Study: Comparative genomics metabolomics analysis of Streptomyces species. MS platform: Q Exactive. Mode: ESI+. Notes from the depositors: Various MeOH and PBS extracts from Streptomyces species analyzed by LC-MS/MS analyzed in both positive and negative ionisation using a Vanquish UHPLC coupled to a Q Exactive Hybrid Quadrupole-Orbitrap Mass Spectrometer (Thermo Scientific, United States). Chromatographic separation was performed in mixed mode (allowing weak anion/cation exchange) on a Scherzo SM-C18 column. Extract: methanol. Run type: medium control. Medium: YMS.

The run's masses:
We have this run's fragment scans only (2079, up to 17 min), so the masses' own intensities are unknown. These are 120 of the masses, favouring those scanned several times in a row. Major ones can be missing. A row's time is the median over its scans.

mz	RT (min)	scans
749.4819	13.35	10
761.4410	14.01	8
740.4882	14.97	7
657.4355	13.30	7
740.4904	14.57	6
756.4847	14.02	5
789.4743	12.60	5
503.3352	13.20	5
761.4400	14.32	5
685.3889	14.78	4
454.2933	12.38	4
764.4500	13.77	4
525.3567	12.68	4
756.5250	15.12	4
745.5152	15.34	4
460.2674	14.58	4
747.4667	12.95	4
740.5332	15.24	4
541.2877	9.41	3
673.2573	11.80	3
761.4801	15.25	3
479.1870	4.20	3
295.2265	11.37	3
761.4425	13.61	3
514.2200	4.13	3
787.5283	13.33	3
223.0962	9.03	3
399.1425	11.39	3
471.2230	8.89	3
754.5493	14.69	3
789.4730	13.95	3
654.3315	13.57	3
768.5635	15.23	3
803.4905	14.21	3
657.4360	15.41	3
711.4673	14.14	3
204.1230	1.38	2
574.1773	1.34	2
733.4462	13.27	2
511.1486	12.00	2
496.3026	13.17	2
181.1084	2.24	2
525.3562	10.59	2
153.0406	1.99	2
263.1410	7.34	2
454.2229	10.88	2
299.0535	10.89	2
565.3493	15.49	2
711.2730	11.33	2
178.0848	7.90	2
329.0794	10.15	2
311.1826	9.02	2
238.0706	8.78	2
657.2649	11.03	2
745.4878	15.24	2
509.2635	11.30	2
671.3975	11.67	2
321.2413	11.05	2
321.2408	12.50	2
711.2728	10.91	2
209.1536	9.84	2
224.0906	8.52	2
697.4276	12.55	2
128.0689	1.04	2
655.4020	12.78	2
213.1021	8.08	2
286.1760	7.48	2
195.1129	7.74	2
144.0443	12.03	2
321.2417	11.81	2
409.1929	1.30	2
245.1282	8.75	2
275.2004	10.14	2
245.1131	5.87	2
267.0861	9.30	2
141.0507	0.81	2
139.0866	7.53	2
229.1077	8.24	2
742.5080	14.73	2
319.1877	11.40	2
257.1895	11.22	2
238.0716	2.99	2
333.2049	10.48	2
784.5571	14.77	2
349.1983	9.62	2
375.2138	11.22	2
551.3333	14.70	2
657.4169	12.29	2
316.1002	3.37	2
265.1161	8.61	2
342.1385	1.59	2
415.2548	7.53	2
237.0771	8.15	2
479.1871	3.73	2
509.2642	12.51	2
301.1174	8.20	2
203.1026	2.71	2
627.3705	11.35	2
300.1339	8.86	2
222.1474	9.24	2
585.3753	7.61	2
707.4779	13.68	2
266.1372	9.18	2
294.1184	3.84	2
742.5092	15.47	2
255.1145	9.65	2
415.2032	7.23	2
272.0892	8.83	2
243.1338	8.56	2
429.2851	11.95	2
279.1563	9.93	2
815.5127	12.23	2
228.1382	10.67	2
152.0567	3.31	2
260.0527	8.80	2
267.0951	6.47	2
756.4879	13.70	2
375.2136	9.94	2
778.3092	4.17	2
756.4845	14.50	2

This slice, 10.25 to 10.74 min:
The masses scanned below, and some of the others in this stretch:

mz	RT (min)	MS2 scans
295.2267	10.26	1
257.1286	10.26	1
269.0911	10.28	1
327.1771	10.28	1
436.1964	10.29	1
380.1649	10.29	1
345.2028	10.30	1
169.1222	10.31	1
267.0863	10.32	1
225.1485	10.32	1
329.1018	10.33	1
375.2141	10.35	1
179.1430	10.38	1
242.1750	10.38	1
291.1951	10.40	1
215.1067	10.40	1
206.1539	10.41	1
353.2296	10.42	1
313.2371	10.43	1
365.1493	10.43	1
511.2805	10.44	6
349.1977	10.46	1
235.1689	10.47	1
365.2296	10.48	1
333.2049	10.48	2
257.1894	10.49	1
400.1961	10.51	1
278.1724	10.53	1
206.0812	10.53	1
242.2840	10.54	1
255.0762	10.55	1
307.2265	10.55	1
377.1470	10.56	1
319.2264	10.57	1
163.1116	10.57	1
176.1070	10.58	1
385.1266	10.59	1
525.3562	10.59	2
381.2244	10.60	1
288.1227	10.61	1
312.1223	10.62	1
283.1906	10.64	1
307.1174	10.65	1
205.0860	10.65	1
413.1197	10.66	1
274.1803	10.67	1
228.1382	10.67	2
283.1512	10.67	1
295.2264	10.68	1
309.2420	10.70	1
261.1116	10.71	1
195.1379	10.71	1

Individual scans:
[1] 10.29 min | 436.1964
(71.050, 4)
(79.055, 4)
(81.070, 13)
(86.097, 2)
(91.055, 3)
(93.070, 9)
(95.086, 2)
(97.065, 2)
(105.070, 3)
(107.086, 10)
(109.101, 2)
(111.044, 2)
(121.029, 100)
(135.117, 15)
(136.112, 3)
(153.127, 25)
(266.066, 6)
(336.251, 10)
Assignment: Ion formula C22H30NO8+; adduct and structure open. Confidence 0.95. Class: Carboxylic acids and derivatives.
Fragment ions: 266.066: C12H12NO6+ loss of C10H18O2; 153.127: C10H17O+; 135.117: C10H15+; 121.029: C7H5O2+; 107.086: C8H11+; 93.070: C7H9+; 81.070: C6H9+

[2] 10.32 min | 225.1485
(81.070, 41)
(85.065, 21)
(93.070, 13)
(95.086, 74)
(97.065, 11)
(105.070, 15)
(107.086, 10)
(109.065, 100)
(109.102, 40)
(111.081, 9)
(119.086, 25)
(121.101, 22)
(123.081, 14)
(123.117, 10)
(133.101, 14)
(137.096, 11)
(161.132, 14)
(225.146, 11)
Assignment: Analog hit: Dodecanedioic acid | O=C(O)CCCCCCCCCCC(=O)O | [M+H-H2O]+ | delta +12.0000 | +C. That gives C13H21O3+. Treat the relationship as a lead only.
Fragment ions: 161.132: C12H17+ loss of CH2O2 + H2O; 137.096: C9H13O+ loss of C4H8O2; 133.101: C10H13+ loss of C3H8O3; 123.117: C9H15+ loss of C4H6O3; 123.081: C8H11O+ loss of C5H10O2; 121.101: C9H13+ loss of C4H8O3; 119.086: C9H11+ loss of C4H10O3; 111.081: C7H11O+ loss of C6H10O2; 109.102: C8H13+ loss of C5H8O3; 109.065: C7H9O+ loss of C6H12O2; 107.086: C8H11+ loss of C5H10O3; 105.070: C8H9+ loss of C5H12O3; 97.065: C6H9O+ loss of C7H12O2; 95.086: C7H11+ loss of C6H10O3; 93.070: C7H9+ loss of C6H12O3; 85.065: C5H9O+ loss of C8H12O2; 81.070: C6H9+ loss of C7H12O3

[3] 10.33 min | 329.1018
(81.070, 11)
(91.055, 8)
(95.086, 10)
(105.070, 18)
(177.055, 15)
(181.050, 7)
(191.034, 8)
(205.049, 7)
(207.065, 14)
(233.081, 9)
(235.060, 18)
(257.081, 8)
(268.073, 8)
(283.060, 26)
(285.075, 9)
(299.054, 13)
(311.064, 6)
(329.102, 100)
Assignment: Formula C18H16O6 ([M+H]+), rings plus double bonds: 11. No structure assigned.
Fragment ions: 329.102: C18H17O6+ (precursor); 285.075: C16H13O5+ loss of C2H4O; 283.060: C16H11O5+ loss of C2H6O; 268.073: C16H12O4+•; 257.081: C15H13O4+ loss of C3H4O2; 235.060: C12H11O5+ loss of C6H6O; 233.081: C13H13O4+ loss of C5H4O2; 207.065: C11H11O4+ loss of C7H6O2; 205.049: C11H9O4+ loss of C7H8O2; 191.034: C10H7O4+ loss of C8H10O2; 181.050: C9H9O4+ loss of C9H8O2; 177.055: C10H9O3+ loss of C8H8O3; 105.070: C8H9+; 95.086: C7H11+; 91.055: C7H7+; 81.070: C6H9+

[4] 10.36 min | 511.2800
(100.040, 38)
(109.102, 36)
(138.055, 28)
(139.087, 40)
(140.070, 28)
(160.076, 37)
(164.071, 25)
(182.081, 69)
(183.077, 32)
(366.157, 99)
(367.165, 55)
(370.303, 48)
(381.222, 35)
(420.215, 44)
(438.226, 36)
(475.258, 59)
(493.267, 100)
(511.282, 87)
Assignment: Likely formula C29H38N2O6 ([M+H]+, ion C29H39N2O6+). Confidence 0.96.
Fragment ions: 511.282: C29H39N2O6+ (precursor); 381.222: C28H29O+; 367.165: C21H23N2O4+ loss of C8H16O2; 366.157: C21H22N2O4+•; 183.077: C8H11N2O3+; 182.081: C9H12NO3+; 164.071: C9H10NO2+; 160.076: C10H10NO+; 140.070: C7H10NO2+; 139.087: C7H11N2O+; 138.055: C7H8NO2+; 109.102: C8H13+; 100.040: C4H6NO2+

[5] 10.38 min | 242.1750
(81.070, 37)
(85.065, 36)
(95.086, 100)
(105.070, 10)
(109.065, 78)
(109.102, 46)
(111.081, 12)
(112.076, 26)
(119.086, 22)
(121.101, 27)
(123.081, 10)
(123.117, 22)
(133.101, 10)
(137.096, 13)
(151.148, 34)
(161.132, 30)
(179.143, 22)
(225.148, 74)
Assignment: Ion formula C13H24NO3+; adduct and structure open. Confidence 1.00.
Fragment ions: 225.148: C13H21O3+ loss of NH3; 179.143: C12H19O+ loss of CH5NO2; 161.132: C12H17+; 151.148: C11H19+ loss of C2H5NO3; 137.096: C9H13O+ loss of C4H11NO2; 133.101: C10H13+; 123.117: C9H15+ loss of C4H9NO3; 123.081: C8H11O+ loss of C5H13NO2; 121.101: C9H13+ loss of C4H11NO3; 119.086: C9H11+; 111.081: C7H11O+ loss of C6H13NO2; 109.102: C8H13+ loss of C5H11NO3; 109.065: C7H9O+ loss of C6H15NO2; 105.070: C8H9+; 95.086: C7H11+ loss of C6H13NO3; 85.065: C5H9O+ loss of C8H15NO2; 81.070: C6H9+ loss of C7H15NO3

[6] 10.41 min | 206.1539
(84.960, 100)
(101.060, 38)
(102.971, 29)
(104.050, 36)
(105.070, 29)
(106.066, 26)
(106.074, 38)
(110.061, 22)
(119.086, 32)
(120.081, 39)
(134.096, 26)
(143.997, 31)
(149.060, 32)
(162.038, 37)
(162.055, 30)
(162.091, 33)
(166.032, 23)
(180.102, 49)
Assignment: Ion formula probably C13H20NO+. Some main peaks are unassigned, so the spectrum may be mixed.

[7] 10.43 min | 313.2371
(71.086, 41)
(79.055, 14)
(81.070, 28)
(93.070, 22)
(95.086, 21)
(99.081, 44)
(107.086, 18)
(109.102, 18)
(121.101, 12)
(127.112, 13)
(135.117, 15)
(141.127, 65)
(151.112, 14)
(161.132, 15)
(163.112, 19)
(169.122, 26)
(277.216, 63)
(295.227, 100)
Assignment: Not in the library, but it fragments like FA 18:2;O offset by +15.9949 = +O. Likely C18H32O4, observed as [M+H]+. Probably an extra oxygen (hydroxylated or oxidized form); the site is not known. The formula is firmer than the structure.
Fragment ions: 295.227: C18H31O3+ loss of H2O; 277.216: C18H29O2+ loss of 2 H2O; 169.122: C10H17O2+ loss of C8H16O2; 163.112: C11H15O+; 161.132: C12H17+; 151.112: C10H15O+ loss of C8H18O3; 135.117: C10H15+ loss of C8H18O4; 127.112: C8H15O+ loss of C10H18O3; 121.101: C9H13+ loss of C9H20O4; 109.102: C8H13+; 107.086: C8H11+; 99.081: C6H11O+; 95.086: C7H11+; 93.070: C7H9+; 81.070: C6H9+; 79.055: C6H7+; 71.086: C5H11+

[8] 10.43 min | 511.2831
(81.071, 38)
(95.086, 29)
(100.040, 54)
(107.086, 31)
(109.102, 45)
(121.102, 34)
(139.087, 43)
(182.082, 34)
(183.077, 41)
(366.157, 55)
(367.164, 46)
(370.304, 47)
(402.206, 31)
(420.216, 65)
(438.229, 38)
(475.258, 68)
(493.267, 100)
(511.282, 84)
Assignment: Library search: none. No confident formula. Small ions: 139.087 C7H11N2O+, 121.102 C9H13+, 109.102 C8H13+, 100.040 C4H6NO2+, 95.086 C7H11+.

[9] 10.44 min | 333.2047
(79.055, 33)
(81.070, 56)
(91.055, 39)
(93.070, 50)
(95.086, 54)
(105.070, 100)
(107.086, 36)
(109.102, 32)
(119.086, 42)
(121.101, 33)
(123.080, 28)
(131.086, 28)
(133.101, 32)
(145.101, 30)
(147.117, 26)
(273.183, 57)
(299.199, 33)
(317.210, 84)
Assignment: Ion formula probably C20H29O4+. This scan alone may not settle the call. Confidence 0.84.
Fragment ions: 147.117: C11H15+ loss of C9H14O4; 145.101: C11H13+ loss of C9H16O4; 133.101: C10H13+; 131.086: C10H11+; 123.080: C8H11O+; 121.101: C9H13+; 119.086: C9H11+; 109.102: C8H13+; 107.086: C8H11+; 105.070: C8H9+; 95.086: C7H11+; 93.070: C7H9+; 91.055: C7H7+; 81.070: C6H9+; 79.055: C6H7+

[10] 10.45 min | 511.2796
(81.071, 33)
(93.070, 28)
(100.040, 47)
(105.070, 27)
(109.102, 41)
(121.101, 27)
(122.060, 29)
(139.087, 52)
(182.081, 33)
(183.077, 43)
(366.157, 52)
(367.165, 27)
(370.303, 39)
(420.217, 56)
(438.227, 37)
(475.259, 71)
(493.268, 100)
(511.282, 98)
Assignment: Likely formula C29H38N2O6 ([M+H]+, ion C29H39N2O6+). Confidence 0.98.
Fragment ions: 511.282: C29H39N2O6+ (precursor); 475.259: C29H35N2O4+ loss of 2 H2O; 438.227: C26H32NO5+ loss of C3H7NO; 420.217: C26H30NO4+ loss of C3H9NO2; 367.165: C21H23N2O4+ loss of C8H16O2; 183.077: C8H11N2O3+; 182.081: C9H12NO3+; 139.087: C7H11N2O+; 122.060: C7H8NO+; 121.101: C9H13+; 109.102: C8H13+; 105.070: C8H9+; 100.040: C4H6NO2+; 93.070: C7H9+; 81.071: C6H9+

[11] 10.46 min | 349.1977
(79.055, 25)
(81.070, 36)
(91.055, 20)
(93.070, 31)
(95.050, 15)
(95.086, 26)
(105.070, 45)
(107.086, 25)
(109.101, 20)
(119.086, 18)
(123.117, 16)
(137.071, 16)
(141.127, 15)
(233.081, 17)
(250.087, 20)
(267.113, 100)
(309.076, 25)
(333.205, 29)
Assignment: Ion formula probably C18H30NaO5+. This ion alone may not settle the call. Confidence 0.51.
Fragment ions: 141.127: C9H17O+; 123.117: C9H15+; 119.086: C9H11+; 109.101: C8H13+; 107.086: C8H11+; 105.070: C8H9+; 95.086: C7H11+; 95.050: C6H7O+; 93.070: C7H9+; 91.055: C7H7+; 81.070: C6H9+; 79.055: C6H7+

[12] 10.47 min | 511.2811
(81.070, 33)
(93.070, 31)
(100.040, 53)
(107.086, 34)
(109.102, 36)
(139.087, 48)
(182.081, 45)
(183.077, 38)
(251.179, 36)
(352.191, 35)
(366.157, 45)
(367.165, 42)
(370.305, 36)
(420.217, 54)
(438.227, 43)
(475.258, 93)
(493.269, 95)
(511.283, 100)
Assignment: Likely formula C29H38N2O6 ([M+H]+, ion C29H39N2O6+). Confidence 0.97.
Fragment ions: 511.283: C29H39N2O6+ (precursor); 438.227: C26H32NO5+ loss of C3H7NO; 420.217: C26H30NO4+ loss of C3H9NO2; 367.165: C21H23N2O4+ loss of C8H16O2; 366.157: C21H22N2O4+•; 352.191: C22H26NO3+ loss of C7H13NO3; 251.179: C19H23+; 183.077: C8H11N2O3+; 182.081: C9H12NO3+; 139.087: C7H11N2O+; 109.102: C8H13+; 107.086: C8H11+; 100.040: C4H6NO2+; 93.070: C7H9+; 81.070: C6H9+

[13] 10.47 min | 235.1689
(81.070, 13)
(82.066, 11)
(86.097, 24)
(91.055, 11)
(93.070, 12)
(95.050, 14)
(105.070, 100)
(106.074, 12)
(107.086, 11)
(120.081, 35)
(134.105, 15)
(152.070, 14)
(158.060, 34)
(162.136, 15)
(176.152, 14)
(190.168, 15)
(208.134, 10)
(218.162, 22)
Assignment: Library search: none. No confident formula. Small ions: 107.086 C8H11+, 105.070 C8H9+, 95.050 C6H7O+, 93.070 C7H9+, 91.055 C7H7+, 86.097 C5H12N+, 81.070 C6H9+. Often a marker: 86.097 (leucine or isoleucine immonium); isomers are possible.

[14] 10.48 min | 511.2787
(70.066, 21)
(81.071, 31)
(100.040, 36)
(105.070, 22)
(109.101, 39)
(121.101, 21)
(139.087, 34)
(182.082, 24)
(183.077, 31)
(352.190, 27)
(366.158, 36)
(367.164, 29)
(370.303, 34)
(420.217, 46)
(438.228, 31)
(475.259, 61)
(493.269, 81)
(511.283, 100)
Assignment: Likely formula C29H38N2O6 ([M+H]+, ion C29H39N2O6+). This scan alone may not settle the call. Confidence 0.91.
Fragment ions: 511.283: C29H39N2O6+ (precursor); 475.259: C29H35N2O4+ loss of 2 H2O; 438.228: C26H32NO5+ loss of C3H7NO; 420.217: C26H30NO4+ loss of C3H9NO2; 366.158: C21H22N2O4+•; 352.190: C22H26NO3+ loss of C7H13NO3; 183.077: C8H11N2O3+; 182.082: C9H12NO3+; 139.087: C7H11N2O+; 121.101: C9H13+; 109.101: C8H13+; 105.070: C8H9+; 100.040: C4H6NO2+; 81.071: C6H9+; 70.066: C4H8N+

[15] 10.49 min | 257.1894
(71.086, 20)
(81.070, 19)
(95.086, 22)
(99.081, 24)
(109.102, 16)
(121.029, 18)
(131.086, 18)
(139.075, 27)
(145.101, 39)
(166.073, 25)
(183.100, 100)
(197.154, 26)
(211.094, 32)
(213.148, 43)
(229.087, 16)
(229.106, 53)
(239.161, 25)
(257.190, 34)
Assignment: Ion formula probably C18H25O+. This ion alone may not settle the call. Some main peaks are unassigned, so the spectrum may be mixed.

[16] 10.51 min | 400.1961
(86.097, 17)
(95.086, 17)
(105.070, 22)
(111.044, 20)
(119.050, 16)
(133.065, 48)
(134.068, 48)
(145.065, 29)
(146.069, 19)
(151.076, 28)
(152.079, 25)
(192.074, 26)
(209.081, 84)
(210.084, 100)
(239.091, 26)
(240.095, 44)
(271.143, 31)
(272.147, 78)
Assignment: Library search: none. No confident formula. Small ions: 151.076 C9H11O2+, 111.044 C6H7O2+, 105.070 C8H9+, 95.086 C7H11+.

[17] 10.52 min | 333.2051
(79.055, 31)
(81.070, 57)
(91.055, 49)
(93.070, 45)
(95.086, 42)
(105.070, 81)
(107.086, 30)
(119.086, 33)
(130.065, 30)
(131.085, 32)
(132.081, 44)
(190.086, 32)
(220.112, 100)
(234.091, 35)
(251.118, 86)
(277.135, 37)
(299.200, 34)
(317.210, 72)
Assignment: Ion formula probably C20H29O4+. Confidence 0.63.
Fragment ions: 131.085: C10H11+; 119.086: C9H11+; 107.086: C8H11+; 105.070: C8H9+; 95.086: C7H11+; 93.070: C7H9+; 91.055: C7H7+; 81.070: C6H9+; 79.055: C6H7+

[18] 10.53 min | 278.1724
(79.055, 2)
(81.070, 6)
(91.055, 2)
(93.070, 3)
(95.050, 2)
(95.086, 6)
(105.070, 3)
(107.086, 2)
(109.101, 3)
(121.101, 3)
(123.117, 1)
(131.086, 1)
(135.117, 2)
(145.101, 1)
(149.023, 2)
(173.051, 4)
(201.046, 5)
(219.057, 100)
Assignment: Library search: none. No confident formula. Small ions: 95.086 C7H11+, 81.070 C6H9+.

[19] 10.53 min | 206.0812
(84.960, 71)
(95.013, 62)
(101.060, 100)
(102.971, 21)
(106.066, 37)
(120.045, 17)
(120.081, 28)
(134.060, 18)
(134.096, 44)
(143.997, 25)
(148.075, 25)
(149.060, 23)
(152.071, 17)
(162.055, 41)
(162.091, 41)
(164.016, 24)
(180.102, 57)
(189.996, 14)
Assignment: Ion formula probably C11H12NO3+. Confidence 0.63.
Fragment ions: 162.091: C10H12NO+ loss of CO2; 162.055: C9H8NO2+ loss of C2H4O; 152.071: C8H10NO2+ loss of C3H2O; 149.060: C9H9O2+ loss of C2H3NO; 148.075: C9H10NO+ loss of C2H2O2; 134.096: C9H12N+ loss of C2O3; 134.060: C8H8NO+ loss of C3H4O2; 120.081: C8H10N+ loss of C3H2O3; 120.045: C7H6NO+ loss of C4H6O2; 106.066: C7H8N+ loss of C4H4O3; 101.060: C5H9O2+ loss of C6H3NO; 95.013: C5H3O2+ loss of C6H9NO

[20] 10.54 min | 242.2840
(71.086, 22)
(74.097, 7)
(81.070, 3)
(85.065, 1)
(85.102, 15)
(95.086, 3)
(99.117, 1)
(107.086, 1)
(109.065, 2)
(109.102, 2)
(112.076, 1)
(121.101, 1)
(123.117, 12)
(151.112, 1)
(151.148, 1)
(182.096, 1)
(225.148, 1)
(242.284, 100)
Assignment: Ion formula C16H36N+; adduct and structure open. Confidence 1.00. Class: Organonitrogen compounds.
Fragment ions: 242.284: C16H36N+ (precursor); 85.102: C6H13+ loss of C10H23N; 74.097: C4H12N+ loss of C12H24; 71.086: C5H11+ loss of C11H25N

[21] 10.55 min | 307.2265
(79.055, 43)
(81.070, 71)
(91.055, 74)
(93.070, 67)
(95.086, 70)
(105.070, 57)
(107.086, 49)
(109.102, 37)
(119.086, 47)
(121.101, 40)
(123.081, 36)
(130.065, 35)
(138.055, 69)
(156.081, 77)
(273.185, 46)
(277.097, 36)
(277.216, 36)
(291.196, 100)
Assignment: Ion formula C19H31O3+; adduct and structure open. Confidence 1.00.
Fragment ions: 291.196: C18H27O3+ loss of CH4; 277.216: C18H29O2+ loss of CH2O; 273.185: C18H25O2+; 123.081: C8H11O+ loss of C11H20O2; 121.101: C9H13+ loss of C10H18O3; 119.086: C9H11+ loss of C10H20O3; 109.102: C8H13+ loss of C11H18O3; 107.086: C8H11+; 105.070: C8H9+; 95.086: C7H11+; 93.070: C7H9+; 91.055: C7H7+; 81.070: C6H9+; 79.055: C6H7+

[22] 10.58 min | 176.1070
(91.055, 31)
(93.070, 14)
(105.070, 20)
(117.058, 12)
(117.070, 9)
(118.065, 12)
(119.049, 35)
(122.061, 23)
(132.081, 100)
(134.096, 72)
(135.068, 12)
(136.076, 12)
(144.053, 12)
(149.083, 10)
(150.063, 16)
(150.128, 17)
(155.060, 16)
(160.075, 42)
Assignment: Ion formula C11H14NO+; adduct and structure open. Confidence 1.00.
Fragment ions: 160.075: C10H10NO+ loss of CH4; 149.083: C9H11NO+•; 136.076: C8H10NO+ loss of C3H4; 135.068: C8H9NO+•; 134.096: C9H12N+ loss of C2H2O; 132.081: C9H10N+ loss of C2H4O; 122.061: C7H8NO+ loss of C4H6; 119.049: C8H7O+ loss of C3H7N; 118.065: C8H8N+ loss of C3H6O; 117.070: C9H9+ loss of C2H5NO; 117.058: C8H7N+•; 105.070: C8H9+ loss of C3H5NO; 93.070: C7H9+ loss of C4H5NO; 91.055: C7H7+ loss of C4H7NO

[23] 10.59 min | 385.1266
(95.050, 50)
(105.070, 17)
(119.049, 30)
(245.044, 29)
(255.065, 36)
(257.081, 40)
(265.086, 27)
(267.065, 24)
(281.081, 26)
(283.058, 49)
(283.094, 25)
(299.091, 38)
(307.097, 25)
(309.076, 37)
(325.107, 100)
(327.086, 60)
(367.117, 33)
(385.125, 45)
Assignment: Reads as metal adduct ion. Confidence 0.52.

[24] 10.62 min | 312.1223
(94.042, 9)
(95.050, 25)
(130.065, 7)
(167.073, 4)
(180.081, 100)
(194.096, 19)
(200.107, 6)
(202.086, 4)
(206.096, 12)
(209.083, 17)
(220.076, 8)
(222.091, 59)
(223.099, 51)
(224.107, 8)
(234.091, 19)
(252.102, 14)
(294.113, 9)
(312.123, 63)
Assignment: Ion formula C18H18NO4+; adduct and structure open. Confidence 1.00.
Fragment ions: 312.123: C18H18NO4+ (precursor); 294.113: C18H16NO3+ loss of H2O; 252.102: C16H14NO2+ loss of C2H4O2; 234.091: C16H12NO+ loss of C2H6O3; 224.107: C15H14NO+ loss of C3H4O3; 223.099: C15H13NO+•; 222.091: C15H12NO+ loss of C3H6O3; 220.076: C15H10NO+ loss of C3H8O3; 209.083: C14H11NO+•; 206.096: C15H12N+ loss of C3H6O4; 202.086: C12H12NO2+ loss of C6H6O2; 200.107: C13H14NO+ loss of C5H4O3; 194.096: C14H12N+ loss of C4H6O4; 180.081: C13H10N+ loss of C5H8O4; 130.065: C9H8N+ loss of C9H10O4; 95.050: C6H7O+

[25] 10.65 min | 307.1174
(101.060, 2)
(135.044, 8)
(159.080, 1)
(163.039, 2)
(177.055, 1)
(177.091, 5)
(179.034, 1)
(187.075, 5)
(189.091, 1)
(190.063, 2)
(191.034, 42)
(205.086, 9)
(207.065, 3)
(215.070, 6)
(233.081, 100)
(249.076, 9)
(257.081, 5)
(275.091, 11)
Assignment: Likely formula C16H18O6 ([M+H]+, ion C16H19O6+). Confidence 0.92.
Fragment ions: 275.091: C15H15O5+ loss of CH4O; 257.081: C15H13O4+; 249.076: C13H13O5+ loss of C3H6O; 233.081: C13H13O4+ loss of C3H6O2; 215.070: C13H11O3+ loss of C3H8O3; 205.086: C12H13O3+ loss of C4H6O3; 191.034: C10H7O4+ loss of C6H12O2; 187.075: C12H11O2+ loss of C4H8O4; 177.091: C11H13O2+ loss of C5H6O4; 135.044: C8H7O2+ loss of C8H12O4

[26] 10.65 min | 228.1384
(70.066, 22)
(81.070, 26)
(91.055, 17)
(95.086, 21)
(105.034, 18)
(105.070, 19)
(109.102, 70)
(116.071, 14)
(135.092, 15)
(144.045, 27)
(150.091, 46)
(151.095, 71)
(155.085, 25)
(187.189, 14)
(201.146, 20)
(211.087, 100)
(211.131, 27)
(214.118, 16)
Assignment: Ion formula C15H18NO+; adduct and structure open. This scan alone may not settle the call. Confidence 0.91.
Fragment ions: 155.085: C12H11+ loss of C3H7NO; 150.091: C9H12NO+ loss of C6H6; 144.045: C9H6NO+ loss of C6H12; 109.102: C8H13+ loss of C7H5NO; 105.070: C8H9+ loss of C7H9NO; 105.034: C7H5O+ loss of C8H13N; 95.086: C7H11+ loss of C8H7NO; 91.055: C7H7+ loss of C8H11NO; 81.070: C6H9+ loss of C9H9NO; 70.066: C4H8N+ loss of C11H10O

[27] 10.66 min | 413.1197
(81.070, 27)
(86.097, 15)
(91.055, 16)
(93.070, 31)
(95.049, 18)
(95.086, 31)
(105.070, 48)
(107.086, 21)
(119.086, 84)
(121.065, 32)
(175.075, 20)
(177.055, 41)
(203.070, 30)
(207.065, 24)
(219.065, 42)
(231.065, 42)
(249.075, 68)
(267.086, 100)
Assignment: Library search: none. Candidate ion formulas, none certain: C17H21N2O10+, score 0.19. Small ions: 121.065 C8H9O+, 119.086 C9H11+, 107.086 C8H11+, 105.070 C8H9+, 95.086 C7H11+, 95.049 C6H7O+, 93.070 C7H9+, 91.055 C7H7+, 81.070 C6H9+. Often a marker: 91.055 (benzyl or tropylium); isomers are possible.

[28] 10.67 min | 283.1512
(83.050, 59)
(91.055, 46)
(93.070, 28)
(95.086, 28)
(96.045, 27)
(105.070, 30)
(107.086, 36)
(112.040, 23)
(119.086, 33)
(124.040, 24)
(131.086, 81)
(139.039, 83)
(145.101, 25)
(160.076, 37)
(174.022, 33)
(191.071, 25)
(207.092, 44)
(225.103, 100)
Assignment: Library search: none. No confident formula. Small ions: 160.076 C10H10NO+, 145.101 C11H13+, 131.086 C10H11+, 119.086 C9H11+, 107.086 C8H11+, 105.070 C8H9+, 95.086 C7H11+, 93.070 C7H9+, 91.055 C7H7+, 83.050 C5H7O+. Often a marker: 91.055 (benzyl or tropylium); isomers are possible.

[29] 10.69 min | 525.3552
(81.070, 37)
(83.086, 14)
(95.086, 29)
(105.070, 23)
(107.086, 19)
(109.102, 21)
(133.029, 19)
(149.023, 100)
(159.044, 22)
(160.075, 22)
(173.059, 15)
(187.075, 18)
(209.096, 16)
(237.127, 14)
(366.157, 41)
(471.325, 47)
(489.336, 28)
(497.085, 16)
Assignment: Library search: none. No confident formula. Losses from the precursor: 2 H2O to 489.336, 3 H2O to 471.325. Small ions: 109.102 C8H13+, 107.086 C8H11+, 105.070 C8H9+, 95.086 C7H11+, 83.086 C6H11+, 81.070 C6H9+.

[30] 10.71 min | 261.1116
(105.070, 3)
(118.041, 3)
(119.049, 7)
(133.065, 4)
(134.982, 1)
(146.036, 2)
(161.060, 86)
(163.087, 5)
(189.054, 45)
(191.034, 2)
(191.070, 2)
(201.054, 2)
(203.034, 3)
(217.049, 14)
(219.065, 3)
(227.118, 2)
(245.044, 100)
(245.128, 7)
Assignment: Probably not a sample metabolite as such: calcium adduct ion, CaC9H21N2O4+. Confidence 0.62.

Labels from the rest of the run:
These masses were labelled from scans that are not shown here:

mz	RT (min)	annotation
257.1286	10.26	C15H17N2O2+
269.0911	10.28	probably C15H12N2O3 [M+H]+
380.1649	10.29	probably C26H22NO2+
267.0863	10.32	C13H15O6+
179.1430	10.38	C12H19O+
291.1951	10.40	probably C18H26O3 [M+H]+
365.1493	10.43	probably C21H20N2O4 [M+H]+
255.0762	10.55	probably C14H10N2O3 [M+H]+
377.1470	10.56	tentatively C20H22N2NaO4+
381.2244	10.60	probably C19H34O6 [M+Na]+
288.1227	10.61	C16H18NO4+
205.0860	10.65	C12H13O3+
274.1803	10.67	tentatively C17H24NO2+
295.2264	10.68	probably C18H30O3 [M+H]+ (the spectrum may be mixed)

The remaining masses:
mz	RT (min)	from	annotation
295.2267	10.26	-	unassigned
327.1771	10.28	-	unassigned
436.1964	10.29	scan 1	C22H30NO8+
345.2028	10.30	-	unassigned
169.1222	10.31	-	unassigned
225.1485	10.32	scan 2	C13H21O3+
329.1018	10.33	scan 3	probably C18H16O6 [M+H]+
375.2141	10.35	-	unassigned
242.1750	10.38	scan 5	C13H24NO3+
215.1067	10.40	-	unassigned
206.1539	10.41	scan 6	tentatively C13H20NO+ (the spectrum may be mixed)
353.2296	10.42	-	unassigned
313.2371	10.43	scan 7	probably C18H32O4 [M+H]+
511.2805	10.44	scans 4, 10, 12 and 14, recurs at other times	probably C29H38N2O6 [M+H]+ (perhaps background, or a peak's tail)
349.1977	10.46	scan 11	tentatively C18H30NaO5+
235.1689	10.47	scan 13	unassigned
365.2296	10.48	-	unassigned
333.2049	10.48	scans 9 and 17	tentatively C20H29O4+
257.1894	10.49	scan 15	tentatively C18H25O+ (the spectrum may be mixed)
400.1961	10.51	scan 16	unassigned
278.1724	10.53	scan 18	unassigned
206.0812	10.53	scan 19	tentatively C11H12NO3+
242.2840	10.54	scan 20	C16H36N+
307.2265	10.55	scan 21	C19H31O3+
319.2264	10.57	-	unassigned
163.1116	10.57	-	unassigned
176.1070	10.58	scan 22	C11H14NO+
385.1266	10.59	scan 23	probably a metal adduct ion
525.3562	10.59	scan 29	unassigned
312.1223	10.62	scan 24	C18H18NO4+
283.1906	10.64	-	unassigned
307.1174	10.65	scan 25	probably C16H18O6 [M+H]+
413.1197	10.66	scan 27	unassigned
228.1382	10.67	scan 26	probably C15H18NO+
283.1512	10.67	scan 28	unassigned
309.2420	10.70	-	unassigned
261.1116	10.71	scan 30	probably a calcium adduct ion
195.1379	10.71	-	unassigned